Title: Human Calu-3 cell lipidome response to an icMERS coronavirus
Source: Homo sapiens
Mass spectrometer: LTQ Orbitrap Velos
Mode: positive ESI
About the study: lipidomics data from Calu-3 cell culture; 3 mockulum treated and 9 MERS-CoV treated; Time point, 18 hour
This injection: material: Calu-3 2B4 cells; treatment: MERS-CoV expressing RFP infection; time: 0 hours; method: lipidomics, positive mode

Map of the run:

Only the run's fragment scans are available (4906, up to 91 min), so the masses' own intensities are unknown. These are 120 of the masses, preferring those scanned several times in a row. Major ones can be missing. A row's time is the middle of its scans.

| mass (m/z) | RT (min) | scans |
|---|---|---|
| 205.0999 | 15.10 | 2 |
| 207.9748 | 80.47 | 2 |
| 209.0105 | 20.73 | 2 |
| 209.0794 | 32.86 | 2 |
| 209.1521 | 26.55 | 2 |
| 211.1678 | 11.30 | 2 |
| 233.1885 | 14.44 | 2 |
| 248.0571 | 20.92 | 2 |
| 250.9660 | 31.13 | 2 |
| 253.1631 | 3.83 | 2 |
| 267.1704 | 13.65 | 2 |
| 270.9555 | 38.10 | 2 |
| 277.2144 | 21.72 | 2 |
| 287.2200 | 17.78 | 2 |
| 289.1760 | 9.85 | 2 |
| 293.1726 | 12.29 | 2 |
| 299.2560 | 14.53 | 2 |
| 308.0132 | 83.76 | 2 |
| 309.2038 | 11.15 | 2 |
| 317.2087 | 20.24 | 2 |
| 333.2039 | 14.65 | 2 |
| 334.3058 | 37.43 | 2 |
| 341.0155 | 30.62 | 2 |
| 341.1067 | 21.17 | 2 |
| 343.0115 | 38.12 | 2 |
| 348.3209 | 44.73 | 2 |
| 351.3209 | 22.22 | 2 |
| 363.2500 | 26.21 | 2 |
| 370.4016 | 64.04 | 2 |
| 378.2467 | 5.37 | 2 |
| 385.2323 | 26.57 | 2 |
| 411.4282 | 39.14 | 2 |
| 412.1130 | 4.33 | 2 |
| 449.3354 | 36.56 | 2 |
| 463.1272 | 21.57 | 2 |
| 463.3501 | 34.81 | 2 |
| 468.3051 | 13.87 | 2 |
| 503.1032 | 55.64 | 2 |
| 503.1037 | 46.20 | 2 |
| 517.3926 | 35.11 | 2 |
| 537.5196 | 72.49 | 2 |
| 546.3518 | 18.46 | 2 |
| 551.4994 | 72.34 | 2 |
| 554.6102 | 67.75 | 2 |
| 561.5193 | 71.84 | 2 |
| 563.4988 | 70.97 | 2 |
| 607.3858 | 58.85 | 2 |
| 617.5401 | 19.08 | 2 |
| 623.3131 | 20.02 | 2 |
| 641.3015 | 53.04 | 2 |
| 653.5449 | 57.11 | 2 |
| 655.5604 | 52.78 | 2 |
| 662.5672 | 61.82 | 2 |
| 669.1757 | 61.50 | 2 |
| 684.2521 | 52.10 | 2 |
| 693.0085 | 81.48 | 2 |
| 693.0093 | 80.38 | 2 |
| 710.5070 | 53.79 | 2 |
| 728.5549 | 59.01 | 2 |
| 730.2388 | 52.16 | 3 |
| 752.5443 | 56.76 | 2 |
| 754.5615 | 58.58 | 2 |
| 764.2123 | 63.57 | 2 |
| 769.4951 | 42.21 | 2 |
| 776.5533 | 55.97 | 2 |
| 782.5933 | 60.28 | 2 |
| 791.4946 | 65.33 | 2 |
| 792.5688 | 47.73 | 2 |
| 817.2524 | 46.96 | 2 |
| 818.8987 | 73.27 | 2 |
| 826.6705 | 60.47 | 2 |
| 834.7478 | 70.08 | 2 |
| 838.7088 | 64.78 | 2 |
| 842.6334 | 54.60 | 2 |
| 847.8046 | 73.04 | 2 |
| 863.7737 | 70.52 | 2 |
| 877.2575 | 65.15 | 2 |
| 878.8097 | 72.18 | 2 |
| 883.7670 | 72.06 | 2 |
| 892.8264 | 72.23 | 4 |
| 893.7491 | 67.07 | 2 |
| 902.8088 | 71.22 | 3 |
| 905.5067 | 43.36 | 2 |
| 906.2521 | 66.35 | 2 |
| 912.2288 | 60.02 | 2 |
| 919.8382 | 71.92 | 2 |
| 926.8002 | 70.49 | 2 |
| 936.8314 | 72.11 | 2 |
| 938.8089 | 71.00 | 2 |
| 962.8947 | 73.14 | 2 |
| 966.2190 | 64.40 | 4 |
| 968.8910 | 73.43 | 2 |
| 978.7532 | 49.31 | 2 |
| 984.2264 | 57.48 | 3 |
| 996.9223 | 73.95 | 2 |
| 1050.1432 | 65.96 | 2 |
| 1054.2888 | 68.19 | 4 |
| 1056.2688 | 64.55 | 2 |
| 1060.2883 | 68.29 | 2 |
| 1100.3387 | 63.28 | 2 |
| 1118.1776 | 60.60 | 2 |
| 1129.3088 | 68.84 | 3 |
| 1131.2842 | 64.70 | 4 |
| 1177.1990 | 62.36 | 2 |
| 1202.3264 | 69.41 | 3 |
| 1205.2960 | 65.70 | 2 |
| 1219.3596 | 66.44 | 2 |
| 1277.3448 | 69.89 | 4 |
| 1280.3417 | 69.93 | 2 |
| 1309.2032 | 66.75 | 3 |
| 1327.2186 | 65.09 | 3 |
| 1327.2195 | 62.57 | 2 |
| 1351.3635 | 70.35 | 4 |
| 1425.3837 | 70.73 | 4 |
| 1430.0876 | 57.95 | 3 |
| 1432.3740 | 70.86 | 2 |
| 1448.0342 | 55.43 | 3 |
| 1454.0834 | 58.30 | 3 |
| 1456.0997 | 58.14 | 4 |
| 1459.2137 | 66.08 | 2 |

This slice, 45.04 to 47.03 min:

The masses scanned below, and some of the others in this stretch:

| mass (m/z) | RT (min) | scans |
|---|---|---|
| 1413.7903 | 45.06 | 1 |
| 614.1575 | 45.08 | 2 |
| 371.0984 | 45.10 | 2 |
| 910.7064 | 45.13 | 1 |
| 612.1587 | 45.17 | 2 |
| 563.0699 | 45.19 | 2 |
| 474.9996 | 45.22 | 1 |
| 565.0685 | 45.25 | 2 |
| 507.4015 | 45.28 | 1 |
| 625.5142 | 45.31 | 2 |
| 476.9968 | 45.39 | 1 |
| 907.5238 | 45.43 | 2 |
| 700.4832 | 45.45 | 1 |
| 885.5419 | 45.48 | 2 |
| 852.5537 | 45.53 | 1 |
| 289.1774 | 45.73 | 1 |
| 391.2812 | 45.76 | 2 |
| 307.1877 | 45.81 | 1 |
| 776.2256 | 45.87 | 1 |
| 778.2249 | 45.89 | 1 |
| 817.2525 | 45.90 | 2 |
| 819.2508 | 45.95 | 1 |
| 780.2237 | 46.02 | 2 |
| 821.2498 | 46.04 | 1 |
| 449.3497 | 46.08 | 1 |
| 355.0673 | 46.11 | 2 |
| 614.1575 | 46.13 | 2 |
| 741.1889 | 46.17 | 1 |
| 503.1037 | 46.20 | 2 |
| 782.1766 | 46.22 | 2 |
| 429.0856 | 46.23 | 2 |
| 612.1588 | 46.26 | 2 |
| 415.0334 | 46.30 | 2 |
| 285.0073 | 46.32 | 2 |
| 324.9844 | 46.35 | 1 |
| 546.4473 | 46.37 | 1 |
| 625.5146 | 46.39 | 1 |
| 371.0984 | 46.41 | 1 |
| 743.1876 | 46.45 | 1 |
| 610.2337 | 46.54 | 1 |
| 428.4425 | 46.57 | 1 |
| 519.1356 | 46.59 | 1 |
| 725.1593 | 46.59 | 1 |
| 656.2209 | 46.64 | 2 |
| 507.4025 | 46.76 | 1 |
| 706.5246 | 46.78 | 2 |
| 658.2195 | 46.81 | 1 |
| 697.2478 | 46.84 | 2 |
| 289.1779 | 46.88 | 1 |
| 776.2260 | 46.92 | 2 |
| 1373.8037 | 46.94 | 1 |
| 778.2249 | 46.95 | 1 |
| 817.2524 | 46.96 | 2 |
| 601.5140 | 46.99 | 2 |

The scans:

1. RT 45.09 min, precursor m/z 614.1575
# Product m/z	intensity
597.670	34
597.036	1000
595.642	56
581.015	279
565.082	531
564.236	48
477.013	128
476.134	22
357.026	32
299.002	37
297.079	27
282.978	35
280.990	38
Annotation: Reads as siloxane background ion. This scan alone may not settle the call. Estimated probability 0.93.

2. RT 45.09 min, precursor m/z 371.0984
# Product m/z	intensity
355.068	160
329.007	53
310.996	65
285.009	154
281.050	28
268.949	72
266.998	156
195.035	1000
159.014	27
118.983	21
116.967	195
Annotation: Reads as siloxane background ion. This scan alone may not settle the call. Estimated probability 0.93.

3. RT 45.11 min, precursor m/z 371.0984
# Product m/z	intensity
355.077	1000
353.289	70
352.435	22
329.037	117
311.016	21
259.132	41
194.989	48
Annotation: Reads as siloxane background ion. This scan alone may not settle the call. Estimated probability 0.93.

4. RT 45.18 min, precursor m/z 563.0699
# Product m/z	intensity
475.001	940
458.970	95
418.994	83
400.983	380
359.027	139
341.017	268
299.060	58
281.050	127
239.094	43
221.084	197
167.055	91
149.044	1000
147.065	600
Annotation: Reads as siloxane background ion. Estimated probability 0.95.

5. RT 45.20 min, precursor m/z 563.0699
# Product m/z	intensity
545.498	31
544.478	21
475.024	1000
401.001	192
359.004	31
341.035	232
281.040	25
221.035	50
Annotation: Reads as siloxane background ion. This scan alone may not settle the call. Estimated probability 0.93.

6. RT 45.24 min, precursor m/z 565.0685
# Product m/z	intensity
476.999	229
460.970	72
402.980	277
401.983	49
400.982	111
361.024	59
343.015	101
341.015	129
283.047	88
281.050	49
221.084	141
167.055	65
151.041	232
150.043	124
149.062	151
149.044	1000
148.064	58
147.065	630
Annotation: Reads as siloxane background ion. Estimated probability 0.95.

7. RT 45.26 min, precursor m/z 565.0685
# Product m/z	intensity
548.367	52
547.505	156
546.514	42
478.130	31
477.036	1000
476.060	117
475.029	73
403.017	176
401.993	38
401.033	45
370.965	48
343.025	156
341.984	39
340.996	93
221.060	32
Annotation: Reads as siloxane background ion. This scan alone may not settle the call. Estimated probability 0.93.

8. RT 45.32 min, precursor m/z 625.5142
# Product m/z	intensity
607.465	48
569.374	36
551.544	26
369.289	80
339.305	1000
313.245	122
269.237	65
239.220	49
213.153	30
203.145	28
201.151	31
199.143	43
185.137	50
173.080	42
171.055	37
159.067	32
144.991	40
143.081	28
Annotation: Ion formula C41H69O4+; adduct and structure open. This scan alone may not settle the call.

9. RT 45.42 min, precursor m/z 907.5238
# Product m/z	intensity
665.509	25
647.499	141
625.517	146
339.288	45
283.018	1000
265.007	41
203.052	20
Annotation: C47H81NaO13P+; most likely C47H81O13P as [M+Na]+. No structure assigned. Estimated probability 0.98.

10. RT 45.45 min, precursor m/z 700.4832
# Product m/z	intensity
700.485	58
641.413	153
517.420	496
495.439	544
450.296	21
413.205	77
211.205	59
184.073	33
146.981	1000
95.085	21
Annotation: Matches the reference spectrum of PC 28:0: C36H72NO8P, ion [M+Na]+.

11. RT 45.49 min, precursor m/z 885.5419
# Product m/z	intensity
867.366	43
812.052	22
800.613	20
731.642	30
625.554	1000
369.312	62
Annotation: Comes out with scan 9, and the two masses fit one molecule, C47H81O13P, as [M+Na]+ there and [M+H]+ here. That would make the ion C47H82O13P+.

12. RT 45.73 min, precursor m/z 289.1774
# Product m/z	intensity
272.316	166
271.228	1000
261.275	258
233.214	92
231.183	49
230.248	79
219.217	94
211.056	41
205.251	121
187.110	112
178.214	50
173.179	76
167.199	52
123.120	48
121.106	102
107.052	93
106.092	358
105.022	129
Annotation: Ion formula probably C18H25O3+. This scan alone may not settle the call. Much of the strong signal is not assigned to this ion.

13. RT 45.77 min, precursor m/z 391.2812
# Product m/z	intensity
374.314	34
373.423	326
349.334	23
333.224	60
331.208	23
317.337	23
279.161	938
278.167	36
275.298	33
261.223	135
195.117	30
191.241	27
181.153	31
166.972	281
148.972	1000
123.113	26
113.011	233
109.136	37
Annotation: Ion formula probably C24H39O4+. Much of the strong signal is not assigned to this ion.

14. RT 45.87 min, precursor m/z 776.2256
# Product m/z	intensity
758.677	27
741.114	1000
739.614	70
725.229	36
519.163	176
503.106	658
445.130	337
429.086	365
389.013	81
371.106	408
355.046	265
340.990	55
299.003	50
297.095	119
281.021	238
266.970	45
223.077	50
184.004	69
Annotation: Reads as siloxane background ion. This scan alone may not settle the call. Estimated probability 0.93.

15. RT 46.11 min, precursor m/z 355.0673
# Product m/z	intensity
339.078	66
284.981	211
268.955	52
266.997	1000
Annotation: Reads as siloxane background ion. This scan alone may not settle the call. Estimated probability 0.93.

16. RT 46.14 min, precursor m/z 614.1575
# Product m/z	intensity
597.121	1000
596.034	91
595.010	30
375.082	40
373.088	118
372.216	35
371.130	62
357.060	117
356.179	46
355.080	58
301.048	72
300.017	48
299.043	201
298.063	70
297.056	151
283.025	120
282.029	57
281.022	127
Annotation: Reads as siloxane background ion. This scan alone may not settle the call. Estimated probability 0.93.

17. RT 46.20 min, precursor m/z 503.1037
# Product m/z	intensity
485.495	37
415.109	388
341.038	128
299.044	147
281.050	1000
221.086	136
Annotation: Reads as siloxane background ion. This scan alone may not settle the call. Estimated probability 0.93.

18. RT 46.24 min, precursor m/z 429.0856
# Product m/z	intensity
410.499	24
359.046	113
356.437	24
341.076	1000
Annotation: Reads as siloxane background ion. This scan alone may not settle the call. Estimated probability 0.93.

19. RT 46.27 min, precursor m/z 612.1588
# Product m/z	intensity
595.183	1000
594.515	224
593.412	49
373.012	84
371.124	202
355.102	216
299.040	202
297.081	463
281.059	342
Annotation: Reads as siloxane background ion. This scan alone may not settle the call. Estimated probability 0.93.

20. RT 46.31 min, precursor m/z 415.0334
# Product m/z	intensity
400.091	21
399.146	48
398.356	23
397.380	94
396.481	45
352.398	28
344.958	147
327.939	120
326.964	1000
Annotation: Reads as inorganic or metal-containing ion. This scan alone may not settle the call. Estimated probability 0.78.

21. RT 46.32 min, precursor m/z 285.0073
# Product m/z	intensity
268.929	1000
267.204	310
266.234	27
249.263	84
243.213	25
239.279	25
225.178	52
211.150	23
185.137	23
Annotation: Reads as siloxane background ion. This scan alone may not settle the call. Estimated probability 0.93.

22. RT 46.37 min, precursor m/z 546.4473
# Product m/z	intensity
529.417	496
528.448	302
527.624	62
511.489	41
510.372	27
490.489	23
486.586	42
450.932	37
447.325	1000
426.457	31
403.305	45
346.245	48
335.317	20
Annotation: Ion formula probably C34H60NO4+. This scan alone may not settle the call. Much of the strong signal is not assigned to this ion.

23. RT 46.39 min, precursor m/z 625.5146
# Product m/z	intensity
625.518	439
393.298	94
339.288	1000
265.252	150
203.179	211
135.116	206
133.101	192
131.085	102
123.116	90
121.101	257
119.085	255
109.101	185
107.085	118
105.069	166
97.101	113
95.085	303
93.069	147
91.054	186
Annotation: C41H69O4+; most likely C41H70O5 as [M+H-H2O]+. No structure assigned. Estimated probability 0.98. Class: Glycerolipids.

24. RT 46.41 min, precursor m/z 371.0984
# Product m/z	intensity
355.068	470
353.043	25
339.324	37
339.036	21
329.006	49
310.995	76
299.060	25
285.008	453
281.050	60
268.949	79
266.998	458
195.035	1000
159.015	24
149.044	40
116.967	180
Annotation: Reads as siloxane background ion. Estimated probability 0.95.

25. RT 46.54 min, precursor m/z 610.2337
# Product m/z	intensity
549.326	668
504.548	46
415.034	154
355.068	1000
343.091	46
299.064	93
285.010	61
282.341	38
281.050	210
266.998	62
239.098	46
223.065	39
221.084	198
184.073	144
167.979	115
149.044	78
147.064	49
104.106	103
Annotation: Small ions: 149.044 C5H9O5+, 104.106 C5H14NO+.

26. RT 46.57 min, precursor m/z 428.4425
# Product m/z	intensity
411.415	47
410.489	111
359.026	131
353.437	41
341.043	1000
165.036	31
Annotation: Ion formula probably C27H58NO2+. This scan alone may not settle the call.

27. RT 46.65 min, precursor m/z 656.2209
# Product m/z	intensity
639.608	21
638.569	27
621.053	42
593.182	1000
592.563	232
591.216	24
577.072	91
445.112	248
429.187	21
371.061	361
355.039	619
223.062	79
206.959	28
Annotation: Reads as siloxane background ion. This scan alone may not settle the call. Estimated probability 0.93.

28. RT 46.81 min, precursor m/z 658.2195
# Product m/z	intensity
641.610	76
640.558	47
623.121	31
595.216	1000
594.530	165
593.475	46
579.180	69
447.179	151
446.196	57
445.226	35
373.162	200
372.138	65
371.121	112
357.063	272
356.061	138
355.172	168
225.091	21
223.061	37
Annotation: Ranked ion formulas (unconfirmed): C31H36N3O13+, score 0.13.

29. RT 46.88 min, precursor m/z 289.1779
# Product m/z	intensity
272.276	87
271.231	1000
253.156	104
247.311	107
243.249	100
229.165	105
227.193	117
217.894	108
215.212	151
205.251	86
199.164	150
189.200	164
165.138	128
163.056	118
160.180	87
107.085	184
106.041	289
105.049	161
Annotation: Ion formula probably C18H25O3+. Much of the strong signal is not assigned to this ion.

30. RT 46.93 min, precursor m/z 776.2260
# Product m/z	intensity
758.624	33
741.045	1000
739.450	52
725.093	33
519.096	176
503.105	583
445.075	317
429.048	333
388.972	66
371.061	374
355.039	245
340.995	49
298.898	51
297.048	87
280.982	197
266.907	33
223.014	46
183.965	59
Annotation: Reads as siloxane background ion. This scan alone may not settle the call. Estimated probability 0.93.

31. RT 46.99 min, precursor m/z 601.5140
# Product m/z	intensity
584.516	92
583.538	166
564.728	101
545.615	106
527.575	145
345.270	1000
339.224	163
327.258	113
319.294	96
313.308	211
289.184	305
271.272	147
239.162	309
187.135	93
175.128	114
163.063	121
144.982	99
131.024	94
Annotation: Ion formula probably C39H69O4+. This scan alone may not settle the call.

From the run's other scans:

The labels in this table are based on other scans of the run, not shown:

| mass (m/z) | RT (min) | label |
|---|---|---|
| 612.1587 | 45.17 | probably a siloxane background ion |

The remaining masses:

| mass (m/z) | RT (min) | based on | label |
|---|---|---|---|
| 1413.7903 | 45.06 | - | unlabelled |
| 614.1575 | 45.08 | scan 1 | probably a siloxane background ion |
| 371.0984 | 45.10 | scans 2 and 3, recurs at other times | probably a siloxane background ion (perhaps background, or a peak's tail) |
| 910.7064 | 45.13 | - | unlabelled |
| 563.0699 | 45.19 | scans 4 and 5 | probably a siloxane background ion |
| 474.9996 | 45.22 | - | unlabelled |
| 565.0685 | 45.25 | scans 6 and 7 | probably a siloxane background ion |
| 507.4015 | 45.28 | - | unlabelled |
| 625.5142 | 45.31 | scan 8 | probably C41H69O4+ |
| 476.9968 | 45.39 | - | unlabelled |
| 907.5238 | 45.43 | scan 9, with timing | probably [M+Na]+ of the molecule that gives 885.5419 (C47H81O13P) |
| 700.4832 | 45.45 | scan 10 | putatively PC 28:0, C36H72NO8P [M+Na]+ |
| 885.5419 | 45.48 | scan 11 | probably C47H81O13P [M+H]+ |
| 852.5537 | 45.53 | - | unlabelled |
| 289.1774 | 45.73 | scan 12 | tentatively C18H25O3+ (the spectrum may be mixed) |
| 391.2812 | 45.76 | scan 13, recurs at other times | tentatively C24H39O4+ (the spectrum may be mixed) (perhaps background, or a peak's tail) |
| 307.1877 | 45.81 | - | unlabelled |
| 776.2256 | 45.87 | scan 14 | probably a siloxane background ion |
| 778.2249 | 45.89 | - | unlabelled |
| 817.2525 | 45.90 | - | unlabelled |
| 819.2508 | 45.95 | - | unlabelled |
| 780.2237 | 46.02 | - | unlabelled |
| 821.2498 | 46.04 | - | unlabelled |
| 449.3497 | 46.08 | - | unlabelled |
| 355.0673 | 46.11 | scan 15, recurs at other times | probably a siloxane background ion (perhaps background, or a peak's tail) |
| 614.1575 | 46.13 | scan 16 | probably a siloxane background ion |
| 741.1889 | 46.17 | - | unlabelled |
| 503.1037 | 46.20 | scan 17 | probably a siloxane background ion |
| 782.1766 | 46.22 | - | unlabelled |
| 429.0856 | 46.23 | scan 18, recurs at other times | probably a siloxane background ion (perhaps background, or a peak's tail) |
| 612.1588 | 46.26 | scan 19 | probably a siloxane background ion |
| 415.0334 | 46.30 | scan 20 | probably an inorganic or metal-containing ion |
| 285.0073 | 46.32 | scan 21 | probably a siloxane background ion |
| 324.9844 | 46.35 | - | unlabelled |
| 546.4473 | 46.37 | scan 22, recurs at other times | tentatively C34H60NO4+ (the spectrum may be mixed) (perhaps background, or a peak's tail) |
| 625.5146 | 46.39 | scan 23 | probably C41H70O5 [M+H-H2O]+ |
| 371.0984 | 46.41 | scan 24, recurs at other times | probably a siloxane background ion (perhaps background, or a peak's tail) |
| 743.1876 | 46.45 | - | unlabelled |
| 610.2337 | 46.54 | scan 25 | unlabelled |
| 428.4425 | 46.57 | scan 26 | tentatively C27H58NO2+ |
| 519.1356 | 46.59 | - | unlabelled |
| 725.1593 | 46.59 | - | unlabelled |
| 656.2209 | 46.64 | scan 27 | probably a siloxane background ion |
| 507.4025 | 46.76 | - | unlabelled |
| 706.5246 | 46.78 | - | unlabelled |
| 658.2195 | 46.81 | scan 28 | unlabelled |
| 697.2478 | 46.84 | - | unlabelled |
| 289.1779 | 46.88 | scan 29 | tentatively C18H25O3+ (the spectrum may be mixed) |
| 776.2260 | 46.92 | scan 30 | probably a siloxane background ion |
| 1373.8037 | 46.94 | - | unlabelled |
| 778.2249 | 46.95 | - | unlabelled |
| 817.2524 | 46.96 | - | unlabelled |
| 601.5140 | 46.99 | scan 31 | tentatively C39H69O4+ |

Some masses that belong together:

- At 45.48 min, 2 masses probably come from one molecule, C47H81O13P: 885.5419 [M+H]+ and 907.5238 [M+Na]+.